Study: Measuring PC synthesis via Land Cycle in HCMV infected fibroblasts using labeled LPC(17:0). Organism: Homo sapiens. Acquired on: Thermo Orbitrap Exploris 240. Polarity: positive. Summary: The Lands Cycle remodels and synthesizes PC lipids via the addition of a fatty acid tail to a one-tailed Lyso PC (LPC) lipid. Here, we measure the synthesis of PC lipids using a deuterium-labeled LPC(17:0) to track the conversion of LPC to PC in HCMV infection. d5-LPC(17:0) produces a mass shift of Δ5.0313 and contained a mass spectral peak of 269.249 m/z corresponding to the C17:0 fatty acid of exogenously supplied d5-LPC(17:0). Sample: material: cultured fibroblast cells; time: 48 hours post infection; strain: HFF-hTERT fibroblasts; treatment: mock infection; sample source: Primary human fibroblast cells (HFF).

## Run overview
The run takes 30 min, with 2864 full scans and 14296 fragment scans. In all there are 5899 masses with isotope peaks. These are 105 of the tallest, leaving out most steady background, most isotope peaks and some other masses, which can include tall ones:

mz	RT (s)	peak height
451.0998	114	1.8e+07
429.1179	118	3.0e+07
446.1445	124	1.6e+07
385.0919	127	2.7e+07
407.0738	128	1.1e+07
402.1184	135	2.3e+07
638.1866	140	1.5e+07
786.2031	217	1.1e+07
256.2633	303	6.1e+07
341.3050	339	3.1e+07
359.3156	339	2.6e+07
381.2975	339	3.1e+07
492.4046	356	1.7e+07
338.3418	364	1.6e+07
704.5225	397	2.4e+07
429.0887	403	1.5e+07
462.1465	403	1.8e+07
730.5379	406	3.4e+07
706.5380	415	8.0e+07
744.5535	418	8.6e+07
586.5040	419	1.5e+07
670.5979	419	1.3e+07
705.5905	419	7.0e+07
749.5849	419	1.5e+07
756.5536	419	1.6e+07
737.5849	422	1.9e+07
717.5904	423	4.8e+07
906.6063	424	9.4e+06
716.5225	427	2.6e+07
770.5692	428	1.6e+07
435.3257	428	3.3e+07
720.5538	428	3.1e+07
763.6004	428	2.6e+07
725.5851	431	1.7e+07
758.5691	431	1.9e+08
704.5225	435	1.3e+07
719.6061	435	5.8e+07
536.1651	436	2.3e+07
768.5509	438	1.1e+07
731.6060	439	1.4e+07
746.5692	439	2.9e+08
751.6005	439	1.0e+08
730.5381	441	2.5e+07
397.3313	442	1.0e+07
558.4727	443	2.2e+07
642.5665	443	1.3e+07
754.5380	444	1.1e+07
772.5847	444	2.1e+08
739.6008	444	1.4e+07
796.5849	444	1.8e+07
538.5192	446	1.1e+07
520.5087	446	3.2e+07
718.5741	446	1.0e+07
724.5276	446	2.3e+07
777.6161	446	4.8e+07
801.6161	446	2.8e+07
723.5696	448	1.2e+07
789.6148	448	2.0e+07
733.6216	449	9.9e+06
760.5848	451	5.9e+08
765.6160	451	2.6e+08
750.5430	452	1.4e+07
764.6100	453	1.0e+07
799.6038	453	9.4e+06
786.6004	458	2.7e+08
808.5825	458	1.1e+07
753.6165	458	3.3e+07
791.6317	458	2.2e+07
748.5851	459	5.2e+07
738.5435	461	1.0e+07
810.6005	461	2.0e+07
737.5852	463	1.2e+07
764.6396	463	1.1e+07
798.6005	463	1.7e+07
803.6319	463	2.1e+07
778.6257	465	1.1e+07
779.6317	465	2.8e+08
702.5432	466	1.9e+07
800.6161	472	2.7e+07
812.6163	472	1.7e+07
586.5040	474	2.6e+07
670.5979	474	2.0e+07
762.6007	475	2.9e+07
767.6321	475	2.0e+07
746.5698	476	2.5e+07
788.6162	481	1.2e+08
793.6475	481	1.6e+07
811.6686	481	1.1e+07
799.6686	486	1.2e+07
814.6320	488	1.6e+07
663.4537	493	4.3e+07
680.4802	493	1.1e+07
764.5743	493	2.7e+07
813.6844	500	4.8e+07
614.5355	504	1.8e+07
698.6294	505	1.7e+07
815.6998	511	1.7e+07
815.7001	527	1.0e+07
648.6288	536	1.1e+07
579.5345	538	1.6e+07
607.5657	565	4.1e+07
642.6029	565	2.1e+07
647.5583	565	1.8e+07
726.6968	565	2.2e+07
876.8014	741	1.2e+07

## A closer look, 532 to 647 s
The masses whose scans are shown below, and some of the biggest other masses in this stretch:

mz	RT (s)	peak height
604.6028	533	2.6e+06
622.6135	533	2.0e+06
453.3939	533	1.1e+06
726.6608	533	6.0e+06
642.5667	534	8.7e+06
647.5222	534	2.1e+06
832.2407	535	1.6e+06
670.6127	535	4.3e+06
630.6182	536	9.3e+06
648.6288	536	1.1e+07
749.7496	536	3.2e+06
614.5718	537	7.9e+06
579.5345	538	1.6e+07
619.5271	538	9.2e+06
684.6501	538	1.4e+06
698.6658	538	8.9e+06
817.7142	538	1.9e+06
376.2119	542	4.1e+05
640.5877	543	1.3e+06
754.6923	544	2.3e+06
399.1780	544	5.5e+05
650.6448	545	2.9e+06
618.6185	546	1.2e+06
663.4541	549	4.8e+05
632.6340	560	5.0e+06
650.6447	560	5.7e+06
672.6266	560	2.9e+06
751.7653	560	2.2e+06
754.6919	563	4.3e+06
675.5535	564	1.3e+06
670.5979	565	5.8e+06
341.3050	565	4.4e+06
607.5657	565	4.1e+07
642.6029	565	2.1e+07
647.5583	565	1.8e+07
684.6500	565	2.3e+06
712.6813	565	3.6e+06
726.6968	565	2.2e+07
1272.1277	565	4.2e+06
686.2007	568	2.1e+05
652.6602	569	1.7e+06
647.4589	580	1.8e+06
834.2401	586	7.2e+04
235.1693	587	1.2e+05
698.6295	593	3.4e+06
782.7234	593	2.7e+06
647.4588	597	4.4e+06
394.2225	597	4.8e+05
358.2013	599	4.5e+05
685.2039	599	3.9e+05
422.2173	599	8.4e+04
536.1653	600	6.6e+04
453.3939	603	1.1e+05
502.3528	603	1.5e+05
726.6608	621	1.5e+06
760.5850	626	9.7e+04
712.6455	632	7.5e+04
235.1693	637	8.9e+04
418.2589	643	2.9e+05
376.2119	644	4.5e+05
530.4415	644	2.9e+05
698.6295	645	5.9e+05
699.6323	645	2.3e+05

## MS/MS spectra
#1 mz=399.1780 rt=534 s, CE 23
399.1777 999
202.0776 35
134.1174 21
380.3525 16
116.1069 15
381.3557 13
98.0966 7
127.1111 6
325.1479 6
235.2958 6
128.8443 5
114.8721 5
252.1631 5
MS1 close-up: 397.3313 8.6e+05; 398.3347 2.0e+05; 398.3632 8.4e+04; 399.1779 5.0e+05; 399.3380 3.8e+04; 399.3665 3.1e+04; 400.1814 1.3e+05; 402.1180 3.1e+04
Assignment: No annotation.

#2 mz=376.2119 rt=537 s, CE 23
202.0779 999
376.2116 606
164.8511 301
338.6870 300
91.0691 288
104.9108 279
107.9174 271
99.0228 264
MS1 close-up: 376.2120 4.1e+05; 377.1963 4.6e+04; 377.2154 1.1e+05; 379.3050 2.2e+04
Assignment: Tentative composition C21H30NO5+. This scan alone may not settle the call.

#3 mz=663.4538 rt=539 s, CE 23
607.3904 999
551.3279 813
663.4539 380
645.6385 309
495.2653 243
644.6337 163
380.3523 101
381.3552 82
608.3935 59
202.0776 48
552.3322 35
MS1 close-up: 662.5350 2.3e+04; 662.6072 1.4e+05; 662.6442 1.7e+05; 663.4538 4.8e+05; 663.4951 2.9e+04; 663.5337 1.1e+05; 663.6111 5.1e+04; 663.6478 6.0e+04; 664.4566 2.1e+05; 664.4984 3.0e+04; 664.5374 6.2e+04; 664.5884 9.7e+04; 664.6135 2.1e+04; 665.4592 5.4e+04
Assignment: [M+H]+ of C42H63O4P; best candidate, uncertain: Tris(2,4-di-tert-butylphenyl)phosphate, CC(C)(C)c1ccc(OP(=O)(Oc2ccc(C(C)(C)C)cc2C(C)(C)C)Oc2ccc(C(C)(C)C)cc2C(C)(C)C)c(C(C)(C)C)c1. This scan alone may not settle the call. Confidence 0.55.
Possible structures for C42H63O4P [M+H]+ (probability): Tris(2,4-di-tert-butylphenyl)phosphate, CC(C)(C)c1ccc(OP(=O)(Oc2ccc(C(C)(C)C)cc2C(C)(C)C)Oc2ccc(C(C)(C)C)cc2C(C)(C)C)c(C(C)(C)C)c1, p=0.55; none of these, p=0.45
Annotated peaks: 495.2653 = C30H40O4P+; 551.3279 = C34H48O4P+; 607.3904 = C38H56O4P+; 663.4539 = C42H64O4P+ precursor

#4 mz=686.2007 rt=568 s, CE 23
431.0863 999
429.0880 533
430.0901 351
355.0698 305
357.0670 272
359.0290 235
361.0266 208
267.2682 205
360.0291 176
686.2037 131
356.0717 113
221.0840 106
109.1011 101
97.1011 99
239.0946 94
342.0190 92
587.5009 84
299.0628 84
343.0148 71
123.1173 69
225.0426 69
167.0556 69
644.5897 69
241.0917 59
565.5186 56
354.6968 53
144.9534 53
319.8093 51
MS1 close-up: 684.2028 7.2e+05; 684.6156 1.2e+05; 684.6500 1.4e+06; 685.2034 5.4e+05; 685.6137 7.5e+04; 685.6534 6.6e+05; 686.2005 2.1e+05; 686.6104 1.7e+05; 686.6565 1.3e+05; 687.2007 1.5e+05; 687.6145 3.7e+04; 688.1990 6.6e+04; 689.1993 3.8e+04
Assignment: No annotation. The spectrum may be mixed.

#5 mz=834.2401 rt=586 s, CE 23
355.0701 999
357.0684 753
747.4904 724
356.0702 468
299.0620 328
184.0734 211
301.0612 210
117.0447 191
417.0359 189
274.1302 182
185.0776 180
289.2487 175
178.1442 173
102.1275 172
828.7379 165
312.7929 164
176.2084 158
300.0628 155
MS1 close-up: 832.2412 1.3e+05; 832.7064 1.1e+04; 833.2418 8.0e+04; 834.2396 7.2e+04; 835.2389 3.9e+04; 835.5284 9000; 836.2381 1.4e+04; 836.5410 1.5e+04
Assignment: Not annotated.

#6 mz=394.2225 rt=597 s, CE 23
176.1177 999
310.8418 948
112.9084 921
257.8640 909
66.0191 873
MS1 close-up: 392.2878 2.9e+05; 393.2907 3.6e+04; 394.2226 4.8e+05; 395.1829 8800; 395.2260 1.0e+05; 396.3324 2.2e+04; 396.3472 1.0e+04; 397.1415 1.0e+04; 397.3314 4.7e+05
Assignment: Tentative composition C21H32NO6+. Another ion of the same compound would help confirm this.

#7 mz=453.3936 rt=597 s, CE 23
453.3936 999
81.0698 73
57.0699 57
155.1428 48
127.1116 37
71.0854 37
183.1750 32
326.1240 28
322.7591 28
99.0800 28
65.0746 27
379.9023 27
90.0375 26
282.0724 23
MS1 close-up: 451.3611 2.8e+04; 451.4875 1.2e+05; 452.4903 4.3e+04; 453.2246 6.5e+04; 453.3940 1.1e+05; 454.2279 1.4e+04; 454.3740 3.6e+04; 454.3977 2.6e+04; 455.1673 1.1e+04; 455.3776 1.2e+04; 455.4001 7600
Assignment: Likely formula C28H52O4 ([M+H]+, ion C28H53O4+). Confidence 0.71.
Possible structures for C28H52O4 [M+H]+ (probability): bis(8-methylnonyl) cyclohexane-1,2-dicarboxylate, CC(C)CCCCCCCOC(=O)C1CCCCC1C(=O)OCCCCCCCC(C)C, p=0.21; CC(C)CCCCCCCCCOC(=O)C1CCCCC1C(=O)OCCCCCC(C)C, p=0.15; CC(C)CCCCCCCCOC(=O)C1CCCCC1C(=O)OCCCCCCC(C)C, p=0.12; CC(C)CCCCCCCCCCOC(=O)C1CCCCC1C(=O)OCCCCC(C)C, p=0.10; CCCCCC(CCC)COC(=O)C1CCCCC1C(=O)OCCCCCCCC(C)C, p=0.03; none of these, p=0.39
Annotated peaks: 57.0699 = C4H9+; 71.0854 = C5H11+; 81.0698 = C6H9+; 99.0800 = C6H11O+; 127.1116 = C8H15O+; 155.1428 = C10H19O+; 183.1750 = C12H23O+; 453.3936 = C28H53O4+ precursor

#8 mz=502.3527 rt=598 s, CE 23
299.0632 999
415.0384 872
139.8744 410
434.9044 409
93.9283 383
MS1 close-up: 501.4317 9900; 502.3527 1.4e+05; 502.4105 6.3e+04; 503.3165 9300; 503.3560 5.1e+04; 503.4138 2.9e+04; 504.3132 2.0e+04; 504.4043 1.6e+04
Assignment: Likely siloxane background ion. This scan alone may not settle the call. Confidence 0.93.

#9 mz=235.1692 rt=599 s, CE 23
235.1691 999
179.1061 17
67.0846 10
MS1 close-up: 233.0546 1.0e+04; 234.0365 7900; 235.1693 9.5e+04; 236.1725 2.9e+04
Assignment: The ion is C15H23O2+. This scan alone may not settle the call. Confidence 0.97.
Annotated peaks: 179.1061 = C11H15O2+; 235.1691 = C15H23O2+ precursor

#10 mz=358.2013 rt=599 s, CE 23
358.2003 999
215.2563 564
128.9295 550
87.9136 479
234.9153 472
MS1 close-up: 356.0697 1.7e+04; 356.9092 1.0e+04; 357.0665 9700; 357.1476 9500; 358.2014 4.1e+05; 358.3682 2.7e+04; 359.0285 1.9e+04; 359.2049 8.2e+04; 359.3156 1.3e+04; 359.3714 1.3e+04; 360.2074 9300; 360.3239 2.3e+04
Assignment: Tentative composition C21H28NO4+.

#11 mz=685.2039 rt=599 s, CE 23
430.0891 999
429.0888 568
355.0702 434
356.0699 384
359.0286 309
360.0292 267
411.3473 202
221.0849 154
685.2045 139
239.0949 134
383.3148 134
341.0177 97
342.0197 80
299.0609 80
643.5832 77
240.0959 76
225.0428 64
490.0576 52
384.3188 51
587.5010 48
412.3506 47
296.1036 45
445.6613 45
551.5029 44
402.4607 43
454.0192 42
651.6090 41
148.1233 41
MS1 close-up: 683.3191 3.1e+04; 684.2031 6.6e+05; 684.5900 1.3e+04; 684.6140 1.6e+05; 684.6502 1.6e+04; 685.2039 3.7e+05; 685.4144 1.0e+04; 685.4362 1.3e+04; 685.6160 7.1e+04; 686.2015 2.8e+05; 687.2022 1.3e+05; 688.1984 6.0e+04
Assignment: Likely siloxane background ion. Confidence 0.95.

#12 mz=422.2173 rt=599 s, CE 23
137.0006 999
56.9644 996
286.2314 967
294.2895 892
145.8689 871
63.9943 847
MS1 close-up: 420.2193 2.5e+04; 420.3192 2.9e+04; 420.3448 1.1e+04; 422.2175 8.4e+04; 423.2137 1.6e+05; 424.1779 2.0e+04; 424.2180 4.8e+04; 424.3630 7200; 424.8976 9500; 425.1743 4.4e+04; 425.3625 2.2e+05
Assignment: Tentative composition C22H32NO7+. Another ion of the same compound would help confirm this. Much of the strong signal is not assigned to this ion.

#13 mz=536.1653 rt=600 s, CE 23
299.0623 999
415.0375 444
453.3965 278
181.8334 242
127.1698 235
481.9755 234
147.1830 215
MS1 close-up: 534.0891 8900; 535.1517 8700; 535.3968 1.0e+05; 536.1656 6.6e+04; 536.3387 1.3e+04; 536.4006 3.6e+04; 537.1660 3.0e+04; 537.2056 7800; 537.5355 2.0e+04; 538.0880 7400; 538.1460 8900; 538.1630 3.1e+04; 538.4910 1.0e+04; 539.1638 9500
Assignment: Likely siloxane background ion. This scan alone may not settle the call. Confidence 0.93.

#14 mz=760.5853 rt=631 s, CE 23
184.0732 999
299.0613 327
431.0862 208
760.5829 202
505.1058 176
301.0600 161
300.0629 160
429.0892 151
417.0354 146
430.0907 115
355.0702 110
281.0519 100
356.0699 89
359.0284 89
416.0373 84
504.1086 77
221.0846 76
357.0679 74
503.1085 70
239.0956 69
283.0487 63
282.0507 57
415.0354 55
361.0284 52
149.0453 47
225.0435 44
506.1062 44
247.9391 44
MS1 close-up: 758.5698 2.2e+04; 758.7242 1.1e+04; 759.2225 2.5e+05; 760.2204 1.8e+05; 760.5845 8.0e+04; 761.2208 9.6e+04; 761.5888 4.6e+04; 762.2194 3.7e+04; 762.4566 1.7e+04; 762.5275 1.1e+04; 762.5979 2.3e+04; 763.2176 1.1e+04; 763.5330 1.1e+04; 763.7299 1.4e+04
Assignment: Likely formula C42H82NO8P ([M+H]+, ion C42H83NO8P+). The spectrum may be mixed.

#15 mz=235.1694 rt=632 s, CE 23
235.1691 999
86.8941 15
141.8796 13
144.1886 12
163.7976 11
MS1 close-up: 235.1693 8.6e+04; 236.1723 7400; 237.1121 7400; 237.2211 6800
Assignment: Tentative composition C15H23O2+. This scan alone may not settle the call.

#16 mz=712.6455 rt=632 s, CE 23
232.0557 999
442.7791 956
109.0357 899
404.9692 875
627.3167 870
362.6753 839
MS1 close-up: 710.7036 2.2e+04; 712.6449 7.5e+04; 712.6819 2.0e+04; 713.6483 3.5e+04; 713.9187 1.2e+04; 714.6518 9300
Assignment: The ion is C43H86NO6+. This scan alone may not settle the call. Much of the strong signal is not assigned to this ion.

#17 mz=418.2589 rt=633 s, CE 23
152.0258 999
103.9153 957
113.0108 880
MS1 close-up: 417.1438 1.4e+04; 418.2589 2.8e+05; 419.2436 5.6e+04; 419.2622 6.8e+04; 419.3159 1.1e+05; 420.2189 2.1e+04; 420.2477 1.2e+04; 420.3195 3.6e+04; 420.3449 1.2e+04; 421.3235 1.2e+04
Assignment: Tentative composition C24H36NO5+. Confidence 0.54.
Annotated peaks: 113.0108 = C4H3NO3+•

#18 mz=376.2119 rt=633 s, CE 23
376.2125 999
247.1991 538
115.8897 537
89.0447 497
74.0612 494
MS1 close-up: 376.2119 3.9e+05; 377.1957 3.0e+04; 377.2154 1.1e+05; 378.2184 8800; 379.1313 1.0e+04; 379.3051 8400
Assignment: Tentative composition C21H30NO5+. This scan alone may not settle the call.

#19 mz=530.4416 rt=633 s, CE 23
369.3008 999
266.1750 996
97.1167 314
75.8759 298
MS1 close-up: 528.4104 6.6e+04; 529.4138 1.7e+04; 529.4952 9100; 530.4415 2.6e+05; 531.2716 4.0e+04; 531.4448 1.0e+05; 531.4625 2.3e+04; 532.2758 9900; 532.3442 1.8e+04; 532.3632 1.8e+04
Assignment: Tentative composition C30H60NO6+. Confidence 0.78.
Annotated peaks: 266.1750 = C15H24NO3+; 369.3008 = C22H41O4+

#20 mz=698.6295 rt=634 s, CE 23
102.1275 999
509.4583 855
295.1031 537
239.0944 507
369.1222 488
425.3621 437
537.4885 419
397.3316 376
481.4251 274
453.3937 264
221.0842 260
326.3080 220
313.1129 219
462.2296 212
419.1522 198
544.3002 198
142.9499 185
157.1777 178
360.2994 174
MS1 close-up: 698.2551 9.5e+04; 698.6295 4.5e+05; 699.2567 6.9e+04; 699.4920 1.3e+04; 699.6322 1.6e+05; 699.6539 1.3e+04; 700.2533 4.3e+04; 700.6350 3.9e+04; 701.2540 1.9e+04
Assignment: The ion is C42H84NO6+.

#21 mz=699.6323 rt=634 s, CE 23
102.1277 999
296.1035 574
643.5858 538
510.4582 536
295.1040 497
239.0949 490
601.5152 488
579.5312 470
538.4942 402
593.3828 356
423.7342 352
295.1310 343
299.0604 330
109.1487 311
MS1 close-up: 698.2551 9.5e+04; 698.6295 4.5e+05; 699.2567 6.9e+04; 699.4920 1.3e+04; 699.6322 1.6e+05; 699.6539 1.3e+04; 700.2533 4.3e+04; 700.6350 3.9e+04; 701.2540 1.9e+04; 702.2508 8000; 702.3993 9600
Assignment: The ion is C42H84NO6+. The selected precursor is its M+1 isotope peak.

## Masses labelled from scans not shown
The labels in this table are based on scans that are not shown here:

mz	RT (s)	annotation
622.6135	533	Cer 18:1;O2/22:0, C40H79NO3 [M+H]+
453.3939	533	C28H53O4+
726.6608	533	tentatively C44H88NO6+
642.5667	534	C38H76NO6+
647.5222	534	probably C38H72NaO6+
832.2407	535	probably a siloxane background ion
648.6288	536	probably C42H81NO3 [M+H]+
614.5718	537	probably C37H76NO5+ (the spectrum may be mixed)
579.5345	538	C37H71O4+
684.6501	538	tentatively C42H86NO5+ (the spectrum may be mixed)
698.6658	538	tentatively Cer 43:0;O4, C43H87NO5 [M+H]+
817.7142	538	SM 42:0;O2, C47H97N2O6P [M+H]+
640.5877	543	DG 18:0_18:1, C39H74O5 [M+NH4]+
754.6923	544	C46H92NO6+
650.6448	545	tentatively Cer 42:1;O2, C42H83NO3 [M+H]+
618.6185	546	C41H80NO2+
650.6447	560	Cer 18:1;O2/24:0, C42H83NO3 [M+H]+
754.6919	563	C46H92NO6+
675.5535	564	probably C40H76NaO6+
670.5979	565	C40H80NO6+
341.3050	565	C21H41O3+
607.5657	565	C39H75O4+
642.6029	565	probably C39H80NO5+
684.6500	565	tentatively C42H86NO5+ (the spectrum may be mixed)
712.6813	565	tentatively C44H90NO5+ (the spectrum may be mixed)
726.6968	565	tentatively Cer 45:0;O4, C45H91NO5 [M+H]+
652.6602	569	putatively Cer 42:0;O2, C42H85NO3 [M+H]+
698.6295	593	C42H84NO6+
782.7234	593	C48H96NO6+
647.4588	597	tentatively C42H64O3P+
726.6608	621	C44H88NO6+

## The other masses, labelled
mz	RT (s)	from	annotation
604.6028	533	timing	probably [M+H-H2O]+ of the molecule that gives 622.6135 (Cer 18:1;O2/22:0)
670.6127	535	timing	probably [M+Na]+ of the molecule that gives 648.6288 (C42H81NO3)
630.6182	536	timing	probably [M+H-H2O]+ of the molecule that gives 648.6288 (C42H81NO3)
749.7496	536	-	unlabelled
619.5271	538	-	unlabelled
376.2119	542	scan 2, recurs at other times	tentatively C21H30NO5+ (perhaps background, or a peak's tail)
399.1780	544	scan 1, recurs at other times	unlabelled (perhaps background, or a peak's tail)
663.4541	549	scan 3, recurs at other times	tentatively Tris(2,4-di-tert-butylphenyl)phosphate, C42H63O4P [M+H]+, usually a lab contaminant (perhaps background, or a peak's tail)
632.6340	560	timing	probably [M+H-H2O]+ of the molecule that gives 650.6447 (Cer 18:1;O2/24:0)
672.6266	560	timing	probably [M+Na]+ of the molecule that gives 650.6447 (Cer 18:1;O2/24:0)
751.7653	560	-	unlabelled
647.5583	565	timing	probably [M+Na]+ of the molecule that gives 642.6029 (C39H76O5)
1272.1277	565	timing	probably [2M+Na]+ of the molecule that gives 642.6029 (C39H76O5)
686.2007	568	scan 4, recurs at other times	unlabelled (perhaps background, or a peak's tail)
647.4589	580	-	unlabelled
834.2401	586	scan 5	unlabelled
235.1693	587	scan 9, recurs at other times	probably C15H23O2+ (perhaps background, or a peak's tail)
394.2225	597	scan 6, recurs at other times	tentatively C21H32NO6+ (perhaps background, or a peak's tail)
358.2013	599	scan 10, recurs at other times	tentatively C21H28NO4+ (perhaps background, or a peak's tail)
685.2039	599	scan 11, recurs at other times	probably a siloxane background ion (perhaps background, or a peak's tail)
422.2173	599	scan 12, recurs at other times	tentatively C22H32NO7+ (the spectrum may be mixed) (perhaps background, or a peak's tail)
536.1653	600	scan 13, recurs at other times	probably a siloxane background ion (perhaps background, or a peak's tail)
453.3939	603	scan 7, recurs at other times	probably C28H52O4 [M+H]+ (perhaps background, or a peak's tail)
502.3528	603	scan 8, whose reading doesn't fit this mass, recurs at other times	unlabelled (perhaps background, or a peak's tail)
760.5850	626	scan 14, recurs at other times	probably C42H82NO8P [M+H]+ (the spectrum may be mixed) (perhaps background, or a peak's tail)
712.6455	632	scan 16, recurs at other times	probably C43H86NO6+ (the spectrum may be mixed) (perhaps background, or a peak's tail)
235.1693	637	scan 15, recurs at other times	tentatively C15H23O2+ (perhaps background, or a peak's tail)
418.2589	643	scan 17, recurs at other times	tentatively C24H36NO5+ (perhaps background, or a peak's tail)
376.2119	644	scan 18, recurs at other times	tentatively C21H30NO5+ (perhaps background, or a peak's tail)
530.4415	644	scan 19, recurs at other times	tentatively C30H60NO6+ (perhaps background, or a peak's tail)
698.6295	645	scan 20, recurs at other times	probably C42H84NO6+ (perhaps background, or a peak's tail)
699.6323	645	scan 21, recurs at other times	perhaps an isotope peak of C42H84NO6+ (perhaps background, or a peak's tail)

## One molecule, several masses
- At 533 s, 2 masses probably come from one molecule, Cer 18:1;O2/22:0 (C40H79NO3): 622.6135 [M+H]+ and 604.6028 [M+H-H2O]+.
- At 536 s, 3 masses probably come from one molecule, C42H81NO3: 648.6288 [M+H]+, 670.6127 [M+Na]+ and 630.6182 [M+H-H2O]+.
- At 560 s, 3 masses probably come from one molecule, Cer 18:1;O2/24:0 (C42H83NO3): 650.6447 [M+H]+, 672.6266 [M+Na]+ and 632.6340 [M+H-H2O]+.
- At 565 s, 3 masses probably come from one molecule, C39H76O5: 642.6029 [M+NH4]+, 647.5583 [M+Na]+ and 1272.1277 [2M+Na]+.